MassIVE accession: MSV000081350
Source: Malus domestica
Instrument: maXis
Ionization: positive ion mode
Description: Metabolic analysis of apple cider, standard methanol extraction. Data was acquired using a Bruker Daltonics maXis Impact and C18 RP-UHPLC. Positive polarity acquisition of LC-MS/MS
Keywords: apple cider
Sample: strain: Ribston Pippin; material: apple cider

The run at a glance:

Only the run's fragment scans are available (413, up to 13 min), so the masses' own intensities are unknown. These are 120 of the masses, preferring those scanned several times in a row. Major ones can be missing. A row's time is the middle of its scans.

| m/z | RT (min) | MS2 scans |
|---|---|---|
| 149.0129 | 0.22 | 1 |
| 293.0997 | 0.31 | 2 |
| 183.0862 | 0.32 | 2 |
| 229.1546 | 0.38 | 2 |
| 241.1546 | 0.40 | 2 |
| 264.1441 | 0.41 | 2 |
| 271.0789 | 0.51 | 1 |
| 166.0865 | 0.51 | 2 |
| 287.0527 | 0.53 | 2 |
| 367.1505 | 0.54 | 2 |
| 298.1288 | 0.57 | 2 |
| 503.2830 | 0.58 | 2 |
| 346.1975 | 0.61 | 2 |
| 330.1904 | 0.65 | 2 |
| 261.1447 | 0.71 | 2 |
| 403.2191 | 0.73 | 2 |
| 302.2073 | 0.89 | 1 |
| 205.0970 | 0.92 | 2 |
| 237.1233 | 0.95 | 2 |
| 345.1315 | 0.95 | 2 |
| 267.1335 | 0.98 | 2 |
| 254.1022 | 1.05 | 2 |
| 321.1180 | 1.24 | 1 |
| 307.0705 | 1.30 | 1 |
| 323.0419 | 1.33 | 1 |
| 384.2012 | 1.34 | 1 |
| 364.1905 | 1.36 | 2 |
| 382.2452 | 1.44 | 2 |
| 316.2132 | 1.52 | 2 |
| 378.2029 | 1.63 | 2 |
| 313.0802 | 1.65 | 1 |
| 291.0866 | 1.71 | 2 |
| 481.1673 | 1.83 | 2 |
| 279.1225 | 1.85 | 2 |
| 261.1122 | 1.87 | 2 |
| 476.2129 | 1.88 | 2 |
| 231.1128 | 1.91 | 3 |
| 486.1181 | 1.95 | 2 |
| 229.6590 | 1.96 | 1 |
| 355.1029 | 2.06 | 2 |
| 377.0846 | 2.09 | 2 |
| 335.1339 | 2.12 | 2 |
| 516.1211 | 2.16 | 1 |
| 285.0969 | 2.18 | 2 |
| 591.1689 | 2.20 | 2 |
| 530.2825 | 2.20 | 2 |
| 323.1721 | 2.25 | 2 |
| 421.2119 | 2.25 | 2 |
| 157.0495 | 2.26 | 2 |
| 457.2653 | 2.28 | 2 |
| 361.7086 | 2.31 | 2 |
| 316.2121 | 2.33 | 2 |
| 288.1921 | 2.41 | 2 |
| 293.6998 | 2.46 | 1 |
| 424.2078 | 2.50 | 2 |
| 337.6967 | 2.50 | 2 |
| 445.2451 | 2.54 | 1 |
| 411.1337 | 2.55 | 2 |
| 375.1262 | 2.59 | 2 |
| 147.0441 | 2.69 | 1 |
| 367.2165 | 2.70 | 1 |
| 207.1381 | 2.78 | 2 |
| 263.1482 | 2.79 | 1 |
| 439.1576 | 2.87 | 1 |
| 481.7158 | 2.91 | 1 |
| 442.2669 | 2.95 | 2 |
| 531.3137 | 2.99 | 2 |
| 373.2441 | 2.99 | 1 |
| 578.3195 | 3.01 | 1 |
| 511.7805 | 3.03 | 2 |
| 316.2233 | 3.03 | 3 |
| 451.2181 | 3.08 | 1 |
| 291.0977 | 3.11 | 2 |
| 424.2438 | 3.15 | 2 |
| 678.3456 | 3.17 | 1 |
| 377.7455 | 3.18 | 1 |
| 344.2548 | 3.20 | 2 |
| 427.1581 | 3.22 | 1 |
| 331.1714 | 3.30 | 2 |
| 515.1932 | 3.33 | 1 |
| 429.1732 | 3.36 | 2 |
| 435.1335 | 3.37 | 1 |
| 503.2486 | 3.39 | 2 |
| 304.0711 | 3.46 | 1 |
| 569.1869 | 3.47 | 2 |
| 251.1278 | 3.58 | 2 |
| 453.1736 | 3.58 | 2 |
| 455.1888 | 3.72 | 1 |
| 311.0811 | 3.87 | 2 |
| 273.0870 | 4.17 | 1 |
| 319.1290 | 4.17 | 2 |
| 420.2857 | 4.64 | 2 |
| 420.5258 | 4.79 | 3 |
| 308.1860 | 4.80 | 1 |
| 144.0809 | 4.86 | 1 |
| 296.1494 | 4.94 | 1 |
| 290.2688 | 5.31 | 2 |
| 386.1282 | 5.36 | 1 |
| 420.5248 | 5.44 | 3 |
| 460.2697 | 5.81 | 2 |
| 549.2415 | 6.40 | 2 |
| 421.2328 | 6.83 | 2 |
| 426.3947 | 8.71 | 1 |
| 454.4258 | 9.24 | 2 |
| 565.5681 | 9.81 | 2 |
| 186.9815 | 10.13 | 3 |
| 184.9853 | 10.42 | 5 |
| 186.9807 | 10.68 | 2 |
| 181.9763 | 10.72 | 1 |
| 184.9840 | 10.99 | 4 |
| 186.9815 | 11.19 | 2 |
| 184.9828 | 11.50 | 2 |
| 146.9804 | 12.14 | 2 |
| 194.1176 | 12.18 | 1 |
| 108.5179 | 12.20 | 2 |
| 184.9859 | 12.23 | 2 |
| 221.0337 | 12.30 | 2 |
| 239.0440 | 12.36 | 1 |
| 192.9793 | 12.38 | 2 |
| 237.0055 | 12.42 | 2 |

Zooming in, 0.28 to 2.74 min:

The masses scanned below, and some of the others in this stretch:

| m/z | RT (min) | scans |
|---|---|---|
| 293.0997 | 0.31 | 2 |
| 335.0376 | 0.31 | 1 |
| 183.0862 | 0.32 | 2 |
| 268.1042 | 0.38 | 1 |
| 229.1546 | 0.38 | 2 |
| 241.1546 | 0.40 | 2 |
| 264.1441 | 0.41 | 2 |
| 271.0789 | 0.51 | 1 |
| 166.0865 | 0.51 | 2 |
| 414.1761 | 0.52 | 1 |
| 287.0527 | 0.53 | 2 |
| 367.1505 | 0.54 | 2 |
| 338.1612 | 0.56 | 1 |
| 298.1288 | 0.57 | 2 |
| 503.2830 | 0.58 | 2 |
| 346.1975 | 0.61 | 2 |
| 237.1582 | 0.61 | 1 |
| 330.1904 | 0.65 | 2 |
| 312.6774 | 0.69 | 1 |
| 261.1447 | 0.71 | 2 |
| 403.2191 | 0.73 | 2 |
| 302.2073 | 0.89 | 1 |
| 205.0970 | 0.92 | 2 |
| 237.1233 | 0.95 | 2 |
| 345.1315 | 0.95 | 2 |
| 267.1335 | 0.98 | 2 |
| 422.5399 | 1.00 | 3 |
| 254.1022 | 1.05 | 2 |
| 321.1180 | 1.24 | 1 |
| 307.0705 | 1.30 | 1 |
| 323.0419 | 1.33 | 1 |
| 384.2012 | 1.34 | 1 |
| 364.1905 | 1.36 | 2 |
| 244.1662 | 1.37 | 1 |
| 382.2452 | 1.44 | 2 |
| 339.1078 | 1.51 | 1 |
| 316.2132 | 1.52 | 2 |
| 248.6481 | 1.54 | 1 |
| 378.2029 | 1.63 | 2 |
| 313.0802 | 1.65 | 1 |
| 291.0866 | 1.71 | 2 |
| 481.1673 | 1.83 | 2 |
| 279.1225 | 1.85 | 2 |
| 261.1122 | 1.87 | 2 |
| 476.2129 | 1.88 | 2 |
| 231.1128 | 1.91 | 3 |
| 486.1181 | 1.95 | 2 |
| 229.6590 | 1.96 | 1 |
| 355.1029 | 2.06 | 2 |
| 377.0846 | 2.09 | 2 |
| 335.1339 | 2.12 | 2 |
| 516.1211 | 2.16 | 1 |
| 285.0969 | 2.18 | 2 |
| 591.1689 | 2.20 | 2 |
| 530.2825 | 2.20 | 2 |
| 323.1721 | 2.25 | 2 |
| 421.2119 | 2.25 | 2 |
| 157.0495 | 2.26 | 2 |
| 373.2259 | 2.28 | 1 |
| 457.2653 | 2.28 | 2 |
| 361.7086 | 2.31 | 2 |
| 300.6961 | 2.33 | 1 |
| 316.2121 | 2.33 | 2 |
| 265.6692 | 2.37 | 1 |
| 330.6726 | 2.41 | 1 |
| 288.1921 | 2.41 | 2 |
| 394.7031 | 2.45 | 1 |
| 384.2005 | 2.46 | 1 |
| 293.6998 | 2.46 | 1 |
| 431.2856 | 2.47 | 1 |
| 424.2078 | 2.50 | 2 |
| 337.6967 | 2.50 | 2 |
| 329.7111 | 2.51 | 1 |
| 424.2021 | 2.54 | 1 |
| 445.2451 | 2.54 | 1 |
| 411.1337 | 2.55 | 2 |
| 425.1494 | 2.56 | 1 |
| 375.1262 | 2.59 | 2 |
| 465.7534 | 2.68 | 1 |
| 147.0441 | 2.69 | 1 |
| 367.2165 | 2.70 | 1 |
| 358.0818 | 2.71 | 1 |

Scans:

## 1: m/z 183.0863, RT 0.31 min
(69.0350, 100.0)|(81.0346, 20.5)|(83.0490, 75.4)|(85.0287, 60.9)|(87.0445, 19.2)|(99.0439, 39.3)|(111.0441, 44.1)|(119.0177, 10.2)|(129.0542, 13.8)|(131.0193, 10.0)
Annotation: Composition C6H15O6+; not identified further. This scan alone may not settle the call. Estimated probability 0.98.
Assigned peaks: 83.0490 = C5H7O+; 85.0287 = C4H5O2+; 87.0445 = C4H7O2+; 99.0439 = C5H7O2+; 111.0441 = C6H7O2+; 129.0542 = C6H9O3+ loss of 3 H2O

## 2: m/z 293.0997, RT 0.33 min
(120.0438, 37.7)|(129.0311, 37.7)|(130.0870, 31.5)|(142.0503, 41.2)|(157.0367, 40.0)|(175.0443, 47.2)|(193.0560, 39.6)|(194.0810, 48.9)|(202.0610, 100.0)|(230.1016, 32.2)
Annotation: Best ion formula, uncertain: C10H10N10Na+. Another ion of the same compound would help confirm this. Some main peaks are unassigned, so the spectrum may be mixed.

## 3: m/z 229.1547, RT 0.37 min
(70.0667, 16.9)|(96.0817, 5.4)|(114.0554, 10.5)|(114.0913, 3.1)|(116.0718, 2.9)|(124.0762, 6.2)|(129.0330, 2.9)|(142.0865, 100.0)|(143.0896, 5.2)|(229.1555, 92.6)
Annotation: [M]+ of C11H21N2O3; best candidate, uncertain: Tmap, CC(C(=O)N1CCCC1C(=O)[O-])[N+](C)(C)C. This scan alone may not settle the call. Estimated probability 0.60.
Structure candidates for C11H20N2O3 [M]+, most likely first: Tmap, CC(C(=O)N1CCCC1C(=O)[O-])[N+](C)(C)C: 0.60; none of these: 0.40
Assigned peaks: 96.0817 = C6H10N+; 114.0554 = C5H8NO2+; 124.0762 = C7H10NO+; 142.0865 = C7H12NO2+ loss of C4H9NO; 229.1555 = C11H21N2O3+ precursor

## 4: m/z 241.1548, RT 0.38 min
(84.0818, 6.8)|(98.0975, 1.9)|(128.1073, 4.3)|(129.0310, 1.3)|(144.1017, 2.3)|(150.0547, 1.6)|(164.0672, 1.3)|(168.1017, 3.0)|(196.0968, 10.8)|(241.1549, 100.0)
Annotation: Composition C12H21N2O3+; not identified further. This scan alone may not settle the call. Estimated probability 0.94.
Assigned peaks: 84.0818 = C5H10N+; 98.0975 = C6H12N+; 128.1073 = C7H14NO+; 144.1017 = C7H14NO2+ loss of C5H7NO; 168.1017 = C9H14NO2+ loss of C3H7NO; 196.0968 = C10H14NO3+ loss of C2H7N; 241.1549 = C12H21N2O3+ precursor

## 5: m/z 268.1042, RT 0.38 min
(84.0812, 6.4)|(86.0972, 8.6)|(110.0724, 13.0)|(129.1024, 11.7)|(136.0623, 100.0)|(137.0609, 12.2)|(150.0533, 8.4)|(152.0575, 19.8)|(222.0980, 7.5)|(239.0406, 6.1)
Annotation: C10H14N5O4+; most likely C10H13N5O4 as [M+H]+. No structure assigned. Estimated probability 0.79. Class: Purine nucleosides.
Structure candidates for C10H13N5O4 [M+H]+, most likely first: Adenosine, Nc1ncnc2c1ncn2C1OC(CO)C(O)C1O: 0.07; 2-(hydroxymethyl)-5-(2-imino-1H-purin-9-yl)oxolane-3,4-diol, N=c1nc2c(c[nH]1)ncn2C1OC(CO)C(O)C1O: 0.03; none of these: 0.90
Assigned peaks: 84.0812 = C5H10N+; 136.0623 = C5H6N5+; 152.0575 = C5H6N5O+; 222.0980 = C9H12N5O2+ loss of CH2O2

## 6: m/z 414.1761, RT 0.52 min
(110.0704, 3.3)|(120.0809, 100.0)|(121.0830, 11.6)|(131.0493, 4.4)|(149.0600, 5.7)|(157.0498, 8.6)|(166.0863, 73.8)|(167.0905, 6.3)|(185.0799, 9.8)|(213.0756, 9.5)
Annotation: Best ion formula, uncertain: C19H28NO9+. Estimated probability 0.53.
Assigned peaks: 120.0809 = C8H10N+; 131.0493 = C9H7O+; 149.0600 = C9H9O2+; 157.0498 = C7H9O4+; 166.0863 = C9H12NO2+; 213.0756 = C10H13O5+

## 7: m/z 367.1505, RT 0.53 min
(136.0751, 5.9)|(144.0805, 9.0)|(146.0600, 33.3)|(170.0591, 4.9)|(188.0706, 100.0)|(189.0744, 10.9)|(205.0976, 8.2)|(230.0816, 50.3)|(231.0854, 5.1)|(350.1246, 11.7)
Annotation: C17H23N2O7+; most likely C17H22N2O7 as [M+H]+. No structure assigned. Estimated probability 0.98.
Structure candidates for C17H22N2O7 [M+H]+, most likely first: Tryptophan 2-C-mannoside, NC(Cc1c(C2OC(CO)C(O)C(O)C2O)[nH]c2ccccc12)C(=O)O: 0.29; 1-beta-D-Glucopyranosyl-L-tryptophan, NC(Cc1cn(C2OC(CO)C(O)C(O)C2O)c2ccccc12)C(=O)O: 0.09; NC(Cc1c[nH]c2ccccc12)C(=O)OC1C(O)OC(CO)C(O)C1O: 0.04; none of these: 0.58
Assigned peaks: 136.0751 = C8H10NO+; 144.0805 = C10H10N+; 146.0600 = C9H8NO+; 188.0706 = C11H10NO2+; 205.0976 = C11H13N2O2+; 230.0816 = C13H12NO3+; 350.1246 = C17H20NO7+ loss of NH3

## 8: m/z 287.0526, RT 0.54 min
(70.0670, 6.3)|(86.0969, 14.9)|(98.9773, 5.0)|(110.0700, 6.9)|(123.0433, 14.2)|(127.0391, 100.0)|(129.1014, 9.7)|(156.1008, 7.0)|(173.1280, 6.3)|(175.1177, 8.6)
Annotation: Small ions: 127.0391 C6H7O3+, 86.0969 C5H12N+.

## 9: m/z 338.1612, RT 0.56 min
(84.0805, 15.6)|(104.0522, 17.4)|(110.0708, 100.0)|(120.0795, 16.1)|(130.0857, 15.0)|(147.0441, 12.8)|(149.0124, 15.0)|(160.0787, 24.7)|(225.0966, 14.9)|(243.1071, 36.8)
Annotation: Small ions: 110.0708 C5H8N3+, 84.0805 C5H10N+. Possible markers: 110.0708 (histidine immonium), 84.0805 (lysine or pipecolate immonium).

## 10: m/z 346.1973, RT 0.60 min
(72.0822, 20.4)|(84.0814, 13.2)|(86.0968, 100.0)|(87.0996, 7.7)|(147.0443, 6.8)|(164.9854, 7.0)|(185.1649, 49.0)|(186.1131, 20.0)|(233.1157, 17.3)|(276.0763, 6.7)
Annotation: Tentatively Leu-Asp-Val, CC(C)CC(N)C(=O)NC(CC(=O)O)C(=O)NC(C(=O)O)C(C)C or a related isomer (C15H27N3O6, [M+H]+). Estimated probability 0.50.
Assigned peaks: 84.0814 = C5H10N+; 86.0968 = C5H12N+; 147.0443 = C9H7O2+; 185.1649 = C10H21N2O+; 186.1131 = C9H16NO3+; 233.1157 = C12H15N3O2+•

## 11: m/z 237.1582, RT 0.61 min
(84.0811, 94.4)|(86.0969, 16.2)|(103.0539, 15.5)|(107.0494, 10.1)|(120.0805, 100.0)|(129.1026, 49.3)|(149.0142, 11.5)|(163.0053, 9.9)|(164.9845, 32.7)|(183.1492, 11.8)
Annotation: Small ions: 129.1026 C6H13N2O+, 120.0805 C8H10N+, 107.0494 C7H7O+, 103.0539 C8H7+, 86.0969 C5H12N+, 84.0811 C5H10N+. Possible markers: 120.0805 (phenylalanine immonium), 86.0969 (leucine or isoleucine immonium), 84.0811 (lysine or pipecolate immonium).

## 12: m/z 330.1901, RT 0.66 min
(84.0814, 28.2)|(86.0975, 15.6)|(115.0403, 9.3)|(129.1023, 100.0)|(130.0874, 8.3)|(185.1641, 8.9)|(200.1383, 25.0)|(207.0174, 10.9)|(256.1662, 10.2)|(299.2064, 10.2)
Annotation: Small ions: 129.1023 C6H13N2O+, 84.0814 C5H10N+. Possible markers: 84.0814 (lysine or pipecolate immonium).

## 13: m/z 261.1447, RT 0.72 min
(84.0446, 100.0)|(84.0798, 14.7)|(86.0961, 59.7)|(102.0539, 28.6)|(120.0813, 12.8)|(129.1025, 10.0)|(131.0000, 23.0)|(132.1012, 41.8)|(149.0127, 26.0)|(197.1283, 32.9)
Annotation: C11H21N2O5+; most likely C11H20N2O5 as [M+H]+. No structure assigned. This scan alone may not settle the call. Estimated probability 0.76.
Structure candidates for C11H20N2O5 [M+H]+, most likely first: Glu-Leu, CC(C)CC(NC(=O)C(N)CCC(=O)O)C(=O)O: 0.09; gamma-Glu-Ile, CCC(C)C(NC(=O)CCC(N)C(=O)O)C(=O)O: 0.08; 2-[[(4S)-4-amino-4-carboxybutanoyl]amino]hexanoic acid, CCCCC(NC(=O)CCC(N)C(=O)O)C(=O)O: 0.04; gamma-Glutamylleucine, CC(C)CC(NC(=O)CCC(N)C(=O)O)C(=O)O: 0.03; none of these: 0.76
Assigned peaks: 84.0446 = C4H6NO+; 86.0961 = C5H12N+; 120.0813 = C8H10N+; 129.1025 = C6H13N2O+; 132.1012 = C6H14NO2+; 197.1283 = C10H17N2O2+ loss of CH2O2 + H2O

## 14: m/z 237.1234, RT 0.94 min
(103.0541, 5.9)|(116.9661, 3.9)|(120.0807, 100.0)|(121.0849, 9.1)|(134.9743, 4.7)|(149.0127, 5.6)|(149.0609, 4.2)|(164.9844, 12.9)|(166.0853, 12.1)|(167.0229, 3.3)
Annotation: C12H17N2O3+; most likely C12H16N2O3 as [M+H]+. No structure assigned. This scan alone may not settle the call. Estimated probability 0.92.
Structure candidates for C12H16N2O3 [M+H]+, most likely first: 2-(ethylcarbamoylamino)-3-phenylpropanoic acid, CCNC(=O)NC(Cc1ccccc1)C(=O)O: 0.13; Ala-phe, CC(N)C(=O)NC(Cc1ccccc1)C(=O)O: 0.10; beta-Ala-Phe, NCCC(=O)NC(Cc1ccccc1)C(=O)O: 0.04; none of these: 0.73
Assigned peaks: 103.0541 = C8H7+; 120.0807 = C8H10N+

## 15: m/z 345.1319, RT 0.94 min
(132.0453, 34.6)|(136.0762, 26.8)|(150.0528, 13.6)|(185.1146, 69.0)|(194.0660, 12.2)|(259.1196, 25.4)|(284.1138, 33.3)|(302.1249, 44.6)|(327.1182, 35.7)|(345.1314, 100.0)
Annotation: Losses from the precursor: HNCO to 302.1249. Small ions: 136.0762 C8H10NO+. Possible markers: 136.0762 (tyrosine immonium).

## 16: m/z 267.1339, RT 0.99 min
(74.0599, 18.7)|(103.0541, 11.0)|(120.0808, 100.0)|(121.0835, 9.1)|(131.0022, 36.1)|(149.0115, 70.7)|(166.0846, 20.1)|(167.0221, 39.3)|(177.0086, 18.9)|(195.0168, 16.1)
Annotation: Best ion formula, uncertain: C13H19N2O4+. The call may need more than this one scan. Estimated probability 0.64.
Structure candidates for C13H18N2O4 [M+H]+, most likely first: COC(=O)C(Cc1ccc(O)cc1)NC(=O)C(C)N: 0.22; none of these: 0.78
Assigned peaks: 74.0599 = C3H8NO+; 103.0541 = C8H7+; 120.0808 = C8H10N+; 167.0221 = C7H5NO4+•

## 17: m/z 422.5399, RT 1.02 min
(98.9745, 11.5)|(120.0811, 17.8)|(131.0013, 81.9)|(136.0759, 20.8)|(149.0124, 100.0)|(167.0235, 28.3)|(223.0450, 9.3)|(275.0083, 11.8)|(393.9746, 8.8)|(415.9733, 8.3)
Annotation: Small ions: 136.0759 C8H10NO+, 120.0811 C8H10N+. Possible markers: 136.0759 (tyrosine immonium), 120.0811 (phenylalanine immonium).

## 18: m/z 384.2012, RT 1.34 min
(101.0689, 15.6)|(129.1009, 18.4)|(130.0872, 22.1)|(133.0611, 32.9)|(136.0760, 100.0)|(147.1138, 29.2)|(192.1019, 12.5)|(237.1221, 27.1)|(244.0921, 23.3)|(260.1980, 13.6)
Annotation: Small ions: 136.0760 C8H10NO+. Possible markers: 136.0760 (tyrosine immonium).

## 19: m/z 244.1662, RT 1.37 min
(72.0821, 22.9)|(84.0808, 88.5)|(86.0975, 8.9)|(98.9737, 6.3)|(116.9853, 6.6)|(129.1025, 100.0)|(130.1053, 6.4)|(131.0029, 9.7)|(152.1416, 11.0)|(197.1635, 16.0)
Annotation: C11H22N3O3+; most likely C11H21N3O3 as [M+H]+. No structure assigned. Estimated probability 0.79.
Structure candidates for C11H21N3O3 [M+H]+, most likely first: Lysylproline, NCCCCC(N)C(=O)N1CCCC1C(=O)O: 0.23; prolyllysine, NCCCCC(NC(=O)C1CCCN1)C(=O)O: 0.05; none of these: 0.72
Assigned peaks: 84.0808 = C5H10N+; 129.1025 = C6H13N2O+

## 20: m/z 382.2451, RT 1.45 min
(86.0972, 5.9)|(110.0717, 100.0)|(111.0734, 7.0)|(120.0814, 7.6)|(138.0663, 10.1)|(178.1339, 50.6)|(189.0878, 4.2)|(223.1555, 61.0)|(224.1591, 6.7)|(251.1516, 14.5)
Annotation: C18H32N5O4+; most likely C18H31N5O4 as [M+H]+. No structure assigned. Estimated probability 0.97. Class: Polypeptides.
Structure candidates for C18H31N5O4 [M+H]+, most likely first: CC(C)CC(NC(=O)C(CC(C)C)NC(=O)C(N)Cc1cnc[nH]1)C(=O)O: 0.16; CCC(C)C(NC(=O)C(CC(C)C)NC(=O)C(N)Cc1cnc[nH]1)C(=O)O: 0.08; CCC(C)C(NC(=O)C(NC(=O)C(N)Cc1cnc[nH]1)C(C)CC)C(=O)O: 0.08; CCC(C)C(NC(=O)C(N)Cc1cnc[nH]1)C(=O)NC(CC(C)C)C(=O)O: 0.06; none of these: 0.62
Assigned peaks: 86.0972 = C5H12N+; 110.0717 = C5H8N3+; 120.0814 = C8H10N+; 138.0663 = C6H8N3O+; 178.1339 = C10H16N3+; 189.0878 = C7H13N2O4+; 223.1555 = C11H19N4O+

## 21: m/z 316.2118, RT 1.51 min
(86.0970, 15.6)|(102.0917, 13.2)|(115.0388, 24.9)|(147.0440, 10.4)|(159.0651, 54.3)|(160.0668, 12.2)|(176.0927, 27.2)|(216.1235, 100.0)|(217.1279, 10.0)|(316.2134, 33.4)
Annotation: [M+H]+ of C16H29NO5; best candidate, uncertain: COC(=O)CCC(=O)OCCN1C(C)(C)CC(O)CC1(C)C. Estimated probability 0.61.
Structure candidates for C16H29NO5 [M+H]+, most likely first: COC(=O)CCC(=O)OCCN1C(C)(C)CC(O)CC1(C)C: 0.61; C=C(CC(=O)OC)OOCCN1C(C)(C)CC(O)CC1(C)C: 0.06; COC(=O)CCC(=O)OCCN1C(C)(C)CCC(O)C1(C)C: 0.03; none of these: 0.30
Assigned peaks: 86.0970 = C5H12N+; 102.0917 = C5H12NO+; 115.0388 = C5H7O3+; 147.0440 = C9H7O2+; 159.0651 = C7H11O4+; 176.0927 = C7H14NO4+; 216.1235 = C10H18NO4+; 316.2134 = C16H30NO5+ precursor

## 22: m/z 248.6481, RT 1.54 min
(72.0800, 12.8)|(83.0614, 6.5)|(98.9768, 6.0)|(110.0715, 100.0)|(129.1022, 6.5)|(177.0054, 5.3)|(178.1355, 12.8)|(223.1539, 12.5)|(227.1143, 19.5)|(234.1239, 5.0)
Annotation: Not annotated.

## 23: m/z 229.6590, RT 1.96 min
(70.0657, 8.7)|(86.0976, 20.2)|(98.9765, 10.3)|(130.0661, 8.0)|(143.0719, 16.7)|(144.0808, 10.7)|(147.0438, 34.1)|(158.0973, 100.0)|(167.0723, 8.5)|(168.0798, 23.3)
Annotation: Unknown.

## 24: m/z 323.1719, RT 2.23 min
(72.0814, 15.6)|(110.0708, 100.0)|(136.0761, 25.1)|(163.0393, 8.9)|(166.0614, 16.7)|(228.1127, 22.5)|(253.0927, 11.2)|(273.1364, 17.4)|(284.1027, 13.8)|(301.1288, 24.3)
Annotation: Formula candidates: C15H23N4O4+ 0.10. Small ions: 136.0761 C8H10NO+, 110.0708 C5H8N3+, 72.0814 C4H10N+. Possible markers: 136.0761 (tyrosine immonium), 110.0708 (histidine immonium).

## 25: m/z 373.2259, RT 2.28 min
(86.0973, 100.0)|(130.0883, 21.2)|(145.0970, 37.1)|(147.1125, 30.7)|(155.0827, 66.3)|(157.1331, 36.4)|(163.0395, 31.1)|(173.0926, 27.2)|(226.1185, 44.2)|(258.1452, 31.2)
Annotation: Small ions: 173.0926 C7H13N2O3+, 147.1125 C6H15N2O2+, 145.0970 C6H13N2O2+.

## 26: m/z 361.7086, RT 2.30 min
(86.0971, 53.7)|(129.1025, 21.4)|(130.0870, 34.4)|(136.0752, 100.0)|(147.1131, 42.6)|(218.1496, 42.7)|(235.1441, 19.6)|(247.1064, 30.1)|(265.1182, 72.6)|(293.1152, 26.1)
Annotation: Small ions: 147.1131 C6H15N2O2+, 130.0870 C6H12NO2+, 129.1025 C6H13N2O+, 86.0971 C5H12N+. Possible markers: 86.0971 (leucine or isoleucine immonium).

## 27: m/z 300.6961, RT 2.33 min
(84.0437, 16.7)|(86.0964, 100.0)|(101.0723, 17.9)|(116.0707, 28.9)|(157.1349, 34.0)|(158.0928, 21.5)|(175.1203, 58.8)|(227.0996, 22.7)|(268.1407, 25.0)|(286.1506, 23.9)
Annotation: Small ions: 86.0964 C5H12N+, 84.0437 C4H6NO+. Possible markers: 86.0964 (leucine or isoleucine immonium), 84.0437 (glutamate or glutamine fragment).

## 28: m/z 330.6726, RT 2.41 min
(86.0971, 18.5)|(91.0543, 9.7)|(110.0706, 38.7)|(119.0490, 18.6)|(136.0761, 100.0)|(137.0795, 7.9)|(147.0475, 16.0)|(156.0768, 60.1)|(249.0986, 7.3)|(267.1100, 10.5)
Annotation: Small ions: 91.0543 C7H7+, 86.0971 C5H12N+. Possible markers: 86.0971 (leucine or isoleucine immonium).

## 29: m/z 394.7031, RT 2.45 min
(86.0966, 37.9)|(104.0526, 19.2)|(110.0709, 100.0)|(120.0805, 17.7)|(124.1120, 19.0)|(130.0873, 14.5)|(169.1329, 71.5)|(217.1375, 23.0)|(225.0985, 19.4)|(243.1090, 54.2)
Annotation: Small ions: 124.1120 C8H14N+, 120.0805 C8H10N+, 110.0709 C5H8N3+, 86.0966 C5H12N+. Possible markers: 120.0805 (phenylalanine immonium), 110.0709 (histidine immonium), 86.0966 (leucine or isoleucine immonium).

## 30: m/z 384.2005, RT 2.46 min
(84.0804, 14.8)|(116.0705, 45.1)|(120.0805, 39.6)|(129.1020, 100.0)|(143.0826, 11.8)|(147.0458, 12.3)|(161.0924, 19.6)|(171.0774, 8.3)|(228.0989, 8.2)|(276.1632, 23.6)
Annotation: Small ions: 161.0924 C6H13N2O3+, 120.0805 C8H10N+, 116.0705 C5H10NO2+, 84.0804 C5H10N+. Possible markers: 120.0805 (phenylalanine immonium).

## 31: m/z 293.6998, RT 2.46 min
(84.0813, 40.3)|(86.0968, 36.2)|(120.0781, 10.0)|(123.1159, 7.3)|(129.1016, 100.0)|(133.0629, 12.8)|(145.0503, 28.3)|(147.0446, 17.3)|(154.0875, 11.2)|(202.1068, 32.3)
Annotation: Small ions: 86.0968 C5H12N+, 84.0813 C5H10N+. Possible markers: 86.0968 (leucine or isoleucine immonium), 84.0813 (lysine or pipecolate immonium).

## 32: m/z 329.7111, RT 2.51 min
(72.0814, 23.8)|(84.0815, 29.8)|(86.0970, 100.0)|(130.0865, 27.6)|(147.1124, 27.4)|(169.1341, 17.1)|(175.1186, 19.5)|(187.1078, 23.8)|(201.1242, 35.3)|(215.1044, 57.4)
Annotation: Small ions: 86.0970 C5H12N+, 84.0815 C5H10N+, 72.0814 C4H10N+. Possible markers: 86.0970 (leucine or isoleucine immonium), 84.0815 (lysine or pipecolate immonium).

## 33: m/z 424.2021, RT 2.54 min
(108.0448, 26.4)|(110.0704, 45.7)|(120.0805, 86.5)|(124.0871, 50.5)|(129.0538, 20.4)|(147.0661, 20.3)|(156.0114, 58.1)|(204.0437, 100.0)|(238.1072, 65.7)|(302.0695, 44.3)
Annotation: Small ions: 124.0871 C6H10N3+, 120.0805 C8H10N+, 108.0448 C6H6NO+. Possible markers: 120.0805 (phenylalanine immonium).

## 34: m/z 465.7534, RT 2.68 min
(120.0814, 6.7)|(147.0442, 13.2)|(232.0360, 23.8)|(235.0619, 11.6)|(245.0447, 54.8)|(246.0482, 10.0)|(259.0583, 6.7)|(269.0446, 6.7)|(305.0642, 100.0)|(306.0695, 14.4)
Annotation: Small ions: 120.0814 C8H10N+.

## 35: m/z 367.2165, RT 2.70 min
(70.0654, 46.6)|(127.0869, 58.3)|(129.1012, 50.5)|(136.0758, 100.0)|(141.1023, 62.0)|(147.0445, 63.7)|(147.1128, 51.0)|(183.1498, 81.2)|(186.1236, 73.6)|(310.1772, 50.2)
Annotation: Small ions: 147.1128 C6H15N2O2+, 141.1023 C7H13N2O+, 136.0758 C8H10NO+, 127.0869 C6H11N2O+, 70.0654 C4H8N+. Possible markers: 136.0758 (tyrosine immonium), 70.0654 (proline immonium).

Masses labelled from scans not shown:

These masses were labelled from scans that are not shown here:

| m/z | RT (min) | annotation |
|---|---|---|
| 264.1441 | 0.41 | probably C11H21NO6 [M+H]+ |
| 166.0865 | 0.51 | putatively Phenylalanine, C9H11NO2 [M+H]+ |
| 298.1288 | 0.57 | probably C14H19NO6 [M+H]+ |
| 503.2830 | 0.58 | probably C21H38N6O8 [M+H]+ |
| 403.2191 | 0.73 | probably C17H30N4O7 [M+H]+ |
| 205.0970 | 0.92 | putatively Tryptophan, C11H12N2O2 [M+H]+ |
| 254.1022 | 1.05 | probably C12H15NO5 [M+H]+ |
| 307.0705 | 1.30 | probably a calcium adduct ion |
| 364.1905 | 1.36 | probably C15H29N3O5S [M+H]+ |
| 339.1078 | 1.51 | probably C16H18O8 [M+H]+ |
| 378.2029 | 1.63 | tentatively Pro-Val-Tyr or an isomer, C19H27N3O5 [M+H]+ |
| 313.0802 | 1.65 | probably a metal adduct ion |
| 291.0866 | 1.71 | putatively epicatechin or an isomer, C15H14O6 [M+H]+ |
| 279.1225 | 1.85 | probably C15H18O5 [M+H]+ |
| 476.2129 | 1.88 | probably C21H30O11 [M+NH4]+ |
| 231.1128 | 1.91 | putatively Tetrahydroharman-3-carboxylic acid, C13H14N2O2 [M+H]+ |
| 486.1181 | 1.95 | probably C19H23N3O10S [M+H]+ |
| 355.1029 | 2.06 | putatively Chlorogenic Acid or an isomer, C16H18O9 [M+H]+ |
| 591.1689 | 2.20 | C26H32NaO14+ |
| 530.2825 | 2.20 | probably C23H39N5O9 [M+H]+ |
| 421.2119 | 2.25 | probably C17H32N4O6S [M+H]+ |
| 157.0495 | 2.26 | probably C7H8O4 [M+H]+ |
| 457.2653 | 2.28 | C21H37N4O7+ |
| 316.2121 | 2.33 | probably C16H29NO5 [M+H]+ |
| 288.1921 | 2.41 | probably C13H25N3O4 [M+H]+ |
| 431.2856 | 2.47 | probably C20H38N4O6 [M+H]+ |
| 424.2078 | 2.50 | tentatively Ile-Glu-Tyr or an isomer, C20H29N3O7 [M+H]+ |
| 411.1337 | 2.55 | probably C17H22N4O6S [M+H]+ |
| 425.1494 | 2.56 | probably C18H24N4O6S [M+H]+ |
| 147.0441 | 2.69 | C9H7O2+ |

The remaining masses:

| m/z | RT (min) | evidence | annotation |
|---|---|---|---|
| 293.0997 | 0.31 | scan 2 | tentatively C10H10N10Na+ (the spectrum may be mixed) |
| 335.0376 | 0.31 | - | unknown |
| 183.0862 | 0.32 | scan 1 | probably C6H15O6+ |
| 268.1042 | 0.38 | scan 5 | probably C10H13N5O4 [M+H]+ |
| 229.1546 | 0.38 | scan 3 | tentatively Tmap, C11H21N2O3 [M]+ |
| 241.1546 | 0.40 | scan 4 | probably C12H21N2O3+ |
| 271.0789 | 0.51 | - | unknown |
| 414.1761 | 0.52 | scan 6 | tentatively C19H28NO9+ |
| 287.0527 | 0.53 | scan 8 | unknown |
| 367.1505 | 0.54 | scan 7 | probably C17H22N2O7 [M+H]+ |
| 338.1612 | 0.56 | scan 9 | unknown |
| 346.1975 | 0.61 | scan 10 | tentatively Leu-Asp-Val or an isomer, C15H27N3O6 [M+H]+ |
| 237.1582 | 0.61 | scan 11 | unknown |
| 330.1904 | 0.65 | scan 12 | unknown |
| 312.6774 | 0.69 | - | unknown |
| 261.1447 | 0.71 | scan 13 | probably C11H20N2O5 [M+H]+ |
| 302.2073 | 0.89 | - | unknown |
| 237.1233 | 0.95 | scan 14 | probably C12H16N2O3 [M+H]+ |
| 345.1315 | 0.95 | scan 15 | unknown |
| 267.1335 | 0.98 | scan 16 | tentatively C13H19N2O4+ |
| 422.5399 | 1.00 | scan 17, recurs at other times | unknown (perhaps background, or a peak's tail) |
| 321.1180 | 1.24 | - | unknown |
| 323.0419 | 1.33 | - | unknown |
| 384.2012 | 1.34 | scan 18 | unknown |
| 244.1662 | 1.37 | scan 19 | probably C11H21N3O3 [M+H]+ |
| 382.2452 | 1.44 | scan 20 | probably C18H31N5O4 [M+H]+ |
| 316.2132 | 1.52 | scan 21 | tentatively COC(=O)CCC(=O)OCCN1C(C)(C)CC(O)CC1(C)C, C16H29NO5 [M+H]+, usually a lab contaminant |
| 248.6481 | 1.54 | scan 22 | unknown |
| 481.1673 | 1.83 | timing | probably [M+Na]+ of the molecule that gives 476.2129 (C21H30O11) |
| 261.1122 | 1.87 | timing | probably [M+H-H2O]+ of the molecule that gives 279.1225 (C15H18O5) |
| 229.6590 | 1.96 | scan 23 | unknown |
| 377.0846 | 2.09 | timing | probably [M+Na]+ of the molecule that gives 355.1029 (putatively Chlorogenic Acid or an isomer) |
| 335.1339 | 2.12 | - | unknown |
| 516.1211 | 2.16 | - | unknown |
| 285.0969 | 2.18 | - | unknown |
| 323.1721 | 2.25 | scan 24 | unknown |
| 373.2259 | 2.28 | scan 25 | unknown |
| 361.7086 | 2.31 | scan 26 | unknown |
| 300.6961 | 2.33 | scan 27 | unknown |
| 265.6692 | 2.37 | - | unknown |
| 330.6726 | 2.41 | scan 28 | unknown |
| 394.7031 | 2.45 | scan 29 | unknown |
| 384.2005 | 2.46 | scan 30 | unknown |
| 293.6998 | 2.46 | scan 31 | unknown |
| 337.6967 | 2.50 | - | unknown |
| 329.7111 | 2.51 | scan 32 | unknown |
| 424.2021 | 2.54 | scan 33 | unknown |
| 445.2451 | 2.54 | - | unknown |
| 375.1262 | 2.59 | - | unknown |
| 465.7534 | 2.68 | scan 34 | unknown |
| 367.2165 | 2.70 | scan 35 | unknown |
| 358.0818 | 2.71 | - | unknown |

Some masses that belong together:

- At 1.85 min, 2 masses probably come from one molecule, C15H18O5: 279.1225 [M+H]+ and 261.1122 [M+H-H2O]+.
- At 1.88 min, 2 masses probably come from one molecule, C21H30O11: 476.2129 [M+NH4]+ and 481.1673 [M+Na]+.
- At 2.06 min, 2 masses probably come from one molecule, putatively Chlorogenic Acid or an isomer (C16H18O9): 355.1029 [M+H]+ and 377.0846 [M+Na]+.